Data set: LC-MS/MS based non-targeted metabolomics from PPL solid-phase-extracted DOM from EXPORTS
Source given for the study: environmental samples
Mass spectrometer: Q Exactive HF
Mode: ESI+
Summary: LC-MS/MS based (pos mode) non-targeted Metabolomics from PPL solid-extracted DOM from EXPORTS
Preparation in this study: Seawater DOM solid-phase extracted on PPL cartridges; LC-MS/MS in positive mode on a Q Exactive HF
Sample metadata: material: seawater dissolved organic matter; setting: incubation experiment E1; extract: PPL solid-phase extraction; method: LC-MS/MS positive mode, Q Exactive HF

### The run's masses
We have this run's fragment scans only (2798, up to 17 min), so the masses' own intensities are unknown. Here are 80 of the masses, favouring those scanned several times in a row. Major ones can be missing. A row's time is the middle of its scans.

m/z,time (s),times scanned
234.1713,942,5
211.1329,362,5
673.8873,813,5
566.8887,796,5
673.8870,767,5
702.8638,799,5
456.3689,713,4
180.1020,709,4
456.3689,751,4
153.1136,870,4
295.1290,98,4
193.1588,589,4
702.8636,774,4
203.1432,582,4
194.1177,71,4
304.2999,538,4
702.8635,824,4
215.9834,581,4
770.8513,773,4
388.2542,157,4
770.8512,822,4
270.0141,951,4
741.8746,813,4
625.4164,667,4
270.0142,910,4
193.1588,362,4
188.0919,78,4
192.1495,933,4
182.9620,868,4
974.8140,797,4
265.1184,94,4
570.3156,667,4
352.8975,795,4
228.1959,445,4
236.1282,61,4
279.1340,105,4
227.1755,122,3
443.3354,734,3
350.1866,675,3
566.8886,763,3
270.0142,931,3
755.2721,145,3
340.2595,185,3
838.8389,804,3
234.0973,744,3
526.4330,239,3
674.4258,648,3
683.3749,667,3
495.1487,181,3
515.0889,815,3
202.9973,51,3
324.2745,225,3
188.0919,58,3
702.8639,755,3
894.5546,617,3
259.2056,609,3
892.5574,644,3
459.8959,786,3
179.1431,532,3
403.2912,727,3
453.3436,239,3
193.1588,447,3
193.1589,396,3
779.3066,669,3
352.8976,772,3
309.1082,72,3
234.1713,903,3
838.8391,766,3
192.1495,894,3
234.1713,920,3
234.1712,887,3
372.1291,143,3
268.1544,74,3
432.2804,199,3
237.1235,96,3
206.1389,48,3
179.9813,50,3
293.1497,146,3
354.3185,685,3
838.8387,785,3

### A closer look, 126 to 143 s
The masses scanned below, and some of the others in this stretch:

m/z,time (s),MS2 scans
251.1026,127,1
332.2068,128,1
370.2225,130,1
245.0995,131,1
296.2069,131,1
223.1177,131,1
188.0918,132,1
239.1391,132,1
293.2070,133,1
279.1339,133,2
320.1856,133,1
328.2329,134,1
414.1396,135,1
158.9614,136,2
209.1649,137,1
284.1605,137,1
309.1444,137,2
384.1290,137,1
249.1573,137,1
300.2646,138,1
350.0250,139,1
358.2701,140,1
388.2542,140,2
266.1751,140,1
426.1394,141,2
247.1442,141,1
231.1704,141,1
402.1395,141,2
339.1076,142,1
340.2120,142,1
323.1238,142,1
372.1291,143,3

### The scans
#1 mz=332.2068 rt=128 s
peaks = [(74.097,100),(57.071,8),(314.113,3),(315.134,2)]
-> Best ion formula, uncertain: C16H30NO6+.
Peak formulas, by exact mass:
  57.071 C4H9+
  74.097 C4H12N+

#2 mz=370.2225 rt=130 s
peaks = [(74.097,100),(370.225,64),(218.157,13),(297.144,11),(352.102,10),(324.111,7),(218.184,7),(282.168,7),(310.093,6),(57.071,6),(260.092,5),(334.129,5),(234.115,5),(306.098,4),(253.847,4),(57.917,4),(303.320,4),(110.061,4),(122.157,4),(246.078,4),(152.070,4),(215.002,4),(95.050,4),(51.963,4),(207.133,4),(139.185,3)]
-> Best ion formula, uncertain: C19H32NO6+.
Peak formulas, by exact mass:
  57.071 C4H9+
  74.097 C4H12N+
  110.061 C6H8NO+
  370.225 C19H32NO6+ precursor

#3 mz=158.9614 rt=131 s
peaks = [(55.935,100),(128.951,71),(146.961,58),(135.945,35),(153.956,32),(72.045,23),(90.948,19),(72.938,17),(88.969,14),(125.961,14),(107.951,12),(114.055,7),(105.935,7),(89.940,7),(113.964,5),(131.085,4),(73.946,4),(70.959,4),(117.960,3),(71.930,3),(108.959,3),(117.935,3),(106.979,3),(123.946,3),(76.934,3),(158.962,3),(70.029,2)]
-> Likely salt cluster ion.

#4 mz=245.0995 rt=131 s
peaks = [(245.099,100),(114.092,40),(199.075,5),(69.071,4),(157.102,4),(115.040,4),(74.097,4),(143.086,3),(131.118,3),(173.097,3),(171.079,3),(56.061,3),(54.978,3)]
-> The ion is C9H18NaO6+. Another ion of the same compound would help confirm this.

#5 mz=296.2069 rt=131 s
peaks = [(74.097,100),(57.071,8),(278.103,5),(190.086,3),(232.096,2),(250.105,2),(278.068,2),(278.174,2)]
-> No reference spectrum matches. Ranked ion formulas (unconfirmed): C13H30NO6+ 0.67. Fragments with one fitting formula: 74.097 C4H12N+.

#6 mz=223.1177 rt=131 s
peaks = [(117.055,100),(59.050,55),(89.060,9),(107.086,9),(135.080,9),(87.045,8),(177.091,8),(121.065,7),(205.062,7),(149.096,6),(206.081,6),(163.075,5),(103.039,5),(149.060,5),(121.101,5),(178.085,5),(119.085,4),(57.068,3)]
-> Likely formula C9H18O6 ([M+H]+, ion C9H19O6+).
Chance of each structure for C9H18O6 [M+H]+:
  methyl 2-[2-[2-(2-hydroxyethoxy)ethoxy]ethoxy]acetate, COC(=O)COCCOCCOCCO, p=22%
  2-[2-(2-hydroxyethoxy)ethoxy]ethyl 2-methoxyacetate, COCC(=O)OCCOCCOCCO, p=12%
  other, p=66%
Peak formulas, by exact mass:
  59.050 C3H7O+
  87.045 C4H7O2+
  89.060 C4H9O2+
  103.039 C4H7O3+
  107.086 C8H11+
  117.055 C5H9O3+
  121.065 C8H9O+

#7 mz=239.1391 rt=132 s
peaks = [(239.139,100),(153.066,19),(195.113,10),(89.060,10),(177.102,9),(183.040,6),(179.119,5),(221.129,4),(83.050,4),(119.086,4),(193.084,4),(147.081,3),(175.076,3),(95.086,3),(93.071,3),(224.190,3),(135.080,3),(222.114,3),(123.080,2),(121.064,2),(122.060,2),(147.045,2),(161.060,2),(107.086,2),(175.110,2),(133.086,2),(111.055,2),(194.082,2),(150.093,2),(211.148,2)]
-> The ion is C12H19N2O3+.
Peak formulas, by exact mass:
  83.050 C5H7O+
  93.071 C7H9+
  95.086 C7H11+
  107.086 C8H11+
  111.055 C5H7N2O+
  119.086 C9H11+
  121.064 C8H9O+
  122.060 C7H8NO+
  123.080 C8H11O+
  135.080 C9H11O+
  147.045 C9H7O2+
  147.081 C10H11O+ (loss of C2H8N2O2)
  153.066 C7H9N2O2+ (loss of C5H10O)
  161.060 C10H9O2+
  175.076 C11H11O2+
  177.102 C10H13N2O+ (loss of C2H6O2)
  179.119 C10H15N2O+ (loss of C2H4O2)
  194.082 C10H12NO3+ (loss of C2H7N)
  195.113 C10H15N2O2+ (loss of C2H4O)
  221.129 C12H17N2O2+ (loss of H2O)
  239.139 C12H19N2O3+ precursor

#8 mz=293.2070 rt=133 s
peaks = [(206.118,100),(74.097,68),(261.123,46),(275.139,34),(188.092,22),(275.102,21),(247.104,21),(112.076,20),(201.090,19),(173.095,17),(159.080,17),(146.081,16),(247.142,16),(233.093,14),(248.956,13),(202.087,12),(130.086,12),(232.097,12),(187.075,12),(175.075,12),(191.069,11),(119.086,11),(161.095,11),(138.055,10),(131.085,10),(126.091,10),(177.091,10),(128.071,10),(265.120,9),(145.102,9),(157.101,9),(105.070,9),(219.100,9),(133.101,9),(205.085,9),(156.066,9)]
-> Best ion formula, uncertain: C13H29N2O5+. Another ion of the same compound would help confirm this.

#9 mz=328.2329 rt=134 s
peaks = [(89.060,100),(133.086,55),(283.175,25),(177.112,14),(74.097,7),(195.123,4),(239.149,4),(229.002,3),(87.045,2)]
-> Likely formula C14H30O7 ([M+NH4]+, ion C14H34NO7+). Likely class: Organooxygen compounds.
Chance of each structure for C14H30O7 [M+NH4]+:
  CCOCCOCCOCCOCCOCCOCCO, p=48%
  CCC(O)COCCOCCOCCOCCOCCO, p=3%
  other, p=49%
Peak formulas, by exact mass:
  89.060 C4H9O2+
  133.086 C6H13O3+
  177.112 C8H17O4+
  283.175 C12H27O7+ (loss of C2H7N)

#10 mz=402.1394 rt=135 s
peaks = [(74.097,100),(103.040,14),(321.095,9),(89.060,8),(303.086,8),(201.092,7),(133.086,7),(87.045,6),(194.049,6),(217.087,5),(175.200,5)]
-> Best ion formula, uncertain: C17H24NO10+. Another ion of the same compound would help confirm this.
Peak formulas, by exact mass:
  74.097 C4H12N+
  87.045 C4H7O2+
  89.060 C4H9O2+
  103.040 C4H7O3+
  133.086 C6H13O3+
  201.092 C13H13O2+
  217.087 C13H13O3+
  303.086 C16H15O6+

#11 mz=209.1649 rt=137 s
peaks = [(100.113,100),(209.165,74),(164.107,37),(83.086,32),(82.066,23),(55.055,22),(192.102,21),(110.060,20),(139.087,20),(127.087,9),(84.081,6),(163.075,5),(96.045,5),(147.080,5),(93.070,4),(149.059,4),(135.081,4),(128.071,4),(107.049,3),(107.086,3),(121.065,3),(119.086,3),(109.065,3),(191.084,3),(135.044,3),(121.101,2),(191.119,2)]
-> The ion is C12H21N2O+.
Peak formulas, by exact mass:
  55.055 C4H7+
  82.066 C5H8N+
  83.086 C6H11+
  84.081 C5H10N+
  93.070 C7H9+
  96.045 C5H6NO+
  100.113 C6H14N+
  110.060 C6H8NO+ (loss of C6H13N)
  127.087 C6H11N2O+ (loss of C6H10)
  139.087 C7H11N2O+ (loss of C5H10)
  164.107 C10H14NO+ (loss of C2H7N)
  209.165 C12H21N2O+ precursor

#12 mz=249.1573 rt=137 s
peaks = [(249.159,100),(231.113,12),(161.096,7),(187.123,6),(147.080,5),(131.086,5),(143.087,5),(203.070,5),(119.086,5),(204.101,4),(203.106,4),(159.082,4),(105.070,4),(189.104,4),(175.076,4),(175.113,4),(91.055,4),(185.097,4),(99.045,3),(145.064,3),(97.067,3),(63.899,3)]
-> The ion is C12H22N2NaO2+. Another ion of the same compound would help confirm this.

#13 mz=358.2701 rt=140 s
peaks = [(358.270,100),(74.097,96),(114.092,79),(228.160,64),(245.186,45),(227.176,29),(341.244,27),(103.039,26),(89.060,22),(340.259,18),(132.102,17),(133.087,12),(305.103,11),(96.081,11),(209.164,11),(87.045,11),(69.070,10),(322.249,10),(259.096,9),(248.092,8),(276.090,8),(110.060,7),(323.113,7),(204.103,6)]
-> Likely formula C18H35N3O4 ([M+H]+, ion C18H36N3O4+).
Chance of each structure for C18H35N3O4 [M+H]+:
  6-[6-(6-aminohexanoylamino)hexanoylamino]hexanoic acid, NCCCCCC(=O)NCCCCCC(=O)NCCCCCC(=O)O, p=43%
  other, p=57%
Peak formulas, by exact mass:
  69.070 C5H9+
  74.097 C4H12N+
  87.045 C4H7O2+
  96.081 C6H10N+
  103.039 C4H7O3+
  110.060 C6H8NO+
  114.092 C6H12NO+
  132.102 C6H14NO2+
  227.176 C12H23N2O2+
  228.160 C12H22NO3+
  245.186 C12H25N2O3+
  322.249 C18H32N3O2+ (loss of 2 H2O)
  341.244 C18H33N2O4+ (loss of NH3)
  358.270 C18H36N3O4+ precursor

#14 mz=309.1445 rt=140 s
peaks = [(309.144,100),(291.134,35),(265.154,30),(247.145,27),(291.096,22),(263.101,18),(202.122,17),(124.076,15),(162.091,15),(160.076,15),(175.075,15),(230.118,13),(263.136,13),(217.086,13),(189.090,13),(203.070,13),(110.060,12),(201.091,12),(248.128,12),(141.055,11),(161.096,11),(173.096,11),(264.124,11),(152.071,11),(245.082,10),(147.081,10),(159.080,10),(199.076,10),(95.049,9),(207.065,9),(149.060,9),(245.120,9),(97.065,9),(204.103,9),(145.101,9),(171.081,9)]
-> The ion is C15H21N2O5+.
Peak formulas, by exact mass:
  95.049 C6H7O+
  97.065 C6H9O+
  110.060 C6H8NO+
  124.076 C7H10NO+
  141.055 C7H9O3+
  145.101 C11H13+
  147.081 C10H11O+
  149.060 C9H9O2+
  152.071 C8H10NO2+
  159.080 C11H11O+
  160.076 C10H10NO+
  161.096 C11H13O+
  162.091 C10H12NO+
  171.081 C12H11O+
  173.096 C12H13O+
  175.075 C11H11O2+
  199.076 C13H11O2+
  201.091 C13H13O2+
  202.122 C13H16NO+
  203.070 C12H11O3+
  204.103 C12H14NO2+
  207.065 C11H11O4+
  217.086 C13H13O3+ (loss of C2H8N2O2)
  230.118 C14H16NO2+ (loss of CH5NO3)
  245.082 C14H13O4+
  247.145 C14H19N2O2+ (loss of CH2O3)
  248.128 C14H18NO3+ (loss of CH3NO2)
  264.124 C14H18NO4+ (loss of CH3NO)
  291.134 C15H19N2O4+ (loss of H2O)
  309.144 C15H21N2O5+ precursor

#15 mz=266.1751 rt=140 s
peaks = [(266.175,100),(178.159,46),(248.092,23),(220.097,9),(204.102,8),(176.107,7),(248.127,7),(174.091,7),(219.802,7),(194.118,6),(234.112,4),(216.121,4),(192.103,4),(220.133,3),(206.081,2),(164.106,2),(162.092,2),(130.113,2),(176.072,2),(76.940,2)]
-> The ion is C15H24NO3+.
Peak formulas, by exact mass:
  162.092 C10H12NO+
  176.107 C11H14NO+ (loss of C4H10O2)
  178.159 C12H20N+ (loss of C3H4O3)
  192.103 C11H14NO2+ (loss of C4H10O)
  194.118 C11H16NO2+ (loss of C4H8O)
  204.102 C12H14NO2+
  266.175 C15H24NO3+ precursor

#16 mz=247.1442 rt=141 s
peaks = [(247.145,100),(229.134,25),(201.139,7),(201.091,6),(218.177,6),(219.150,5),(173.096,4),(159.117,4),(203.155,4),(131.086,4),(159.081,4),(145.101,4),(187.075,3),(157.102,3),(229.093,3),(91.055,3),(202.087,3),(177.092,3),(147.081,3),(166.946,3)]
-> The ion is C14H19N2O2+.
Peak formulas, by exact mass:
  91.055 C7H7+
  131.086 C10H11+
  145.101 C11H13+
  147.081 C10H11O+
  157.102 C12H13+ (loss of C2H6N2O2)
  159.081 C11H11O+ (loss of C3H8N2O)
  159.117 C12H15+ (loss of C2H4N2O2)
  173.096 C12H13O+ (loss of C2H6N2O)
  177.092 C11H13O2+ (loss of C3H6N2)
  187.075 C12H11O2+ (loss of C2H8N2)
  201.091 C13H13O2+ (loss of CH6N2)
  201.139 C13H17N2+ (loss of CH2O2)
  202.087 C12H12NO2+ (loss of C2H7N)
  203.155 C13H19N2+ (loss of CO2)
  219.150 C13H19N2O+ (loss of CO)
  229.134 C14H17N2O+ (loss of H2O)
  247.145 C14H19N2O2+ precursor

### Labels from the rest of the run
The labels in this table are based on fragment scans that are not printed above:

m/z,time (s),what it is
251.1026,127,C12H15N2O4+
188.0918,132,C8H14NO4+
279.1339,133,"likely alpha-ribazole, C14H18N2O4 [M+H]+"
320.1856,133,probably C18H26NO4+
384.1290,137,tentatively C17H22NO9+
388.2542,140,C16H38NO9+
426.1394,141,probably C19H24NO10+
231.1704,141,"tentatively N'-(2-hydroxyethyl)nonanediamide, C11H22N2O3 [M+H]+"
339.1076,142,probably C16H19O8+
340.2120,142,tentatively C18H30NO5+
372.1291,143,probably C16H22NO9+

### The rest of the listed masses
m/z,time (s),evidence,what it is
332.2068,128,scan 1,tentatively C16H30NO6+
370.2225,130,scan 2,tentatively C19H32NO6+
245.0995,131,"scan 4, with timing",probably [M+Na]+ of the molecule that gives 223.1177 (C9H18O6)
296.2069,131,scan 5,unlabelled
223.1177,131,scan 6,probably C9H18O6 [M+H]+
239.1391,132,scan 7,C12H19N2O3+
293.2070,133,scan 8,tentatively C13H29N2O5+
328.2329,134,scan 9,"probably C14H30O7 [M+NH4]+, in a PEG-type series, so probably a contaminant"
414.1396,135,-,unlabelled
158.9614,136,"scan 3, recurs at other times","probably a salt cluster ion (perhaps background, or a peak's tail)"
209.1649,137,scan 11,C12H21N2O+
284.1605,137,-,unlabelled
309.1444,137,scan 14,C15H21N2O5+
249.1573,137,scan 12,probably C12H22N2NaO2+
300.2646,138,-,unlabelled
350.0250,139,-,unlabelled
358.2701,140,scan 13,probably C18H35N3O4 [M+H]+
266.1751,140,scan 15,C15H24NO3+
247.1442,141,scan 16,C14H19N2O2+
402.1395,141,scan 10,tentatively C17H24NO10+
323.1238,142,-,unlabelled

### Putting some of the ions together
- At 131 s, 2 masses probably come from one molecule, C9H18O6: 223.1177 [M+H]+ and 245.0995 [M+Na]+.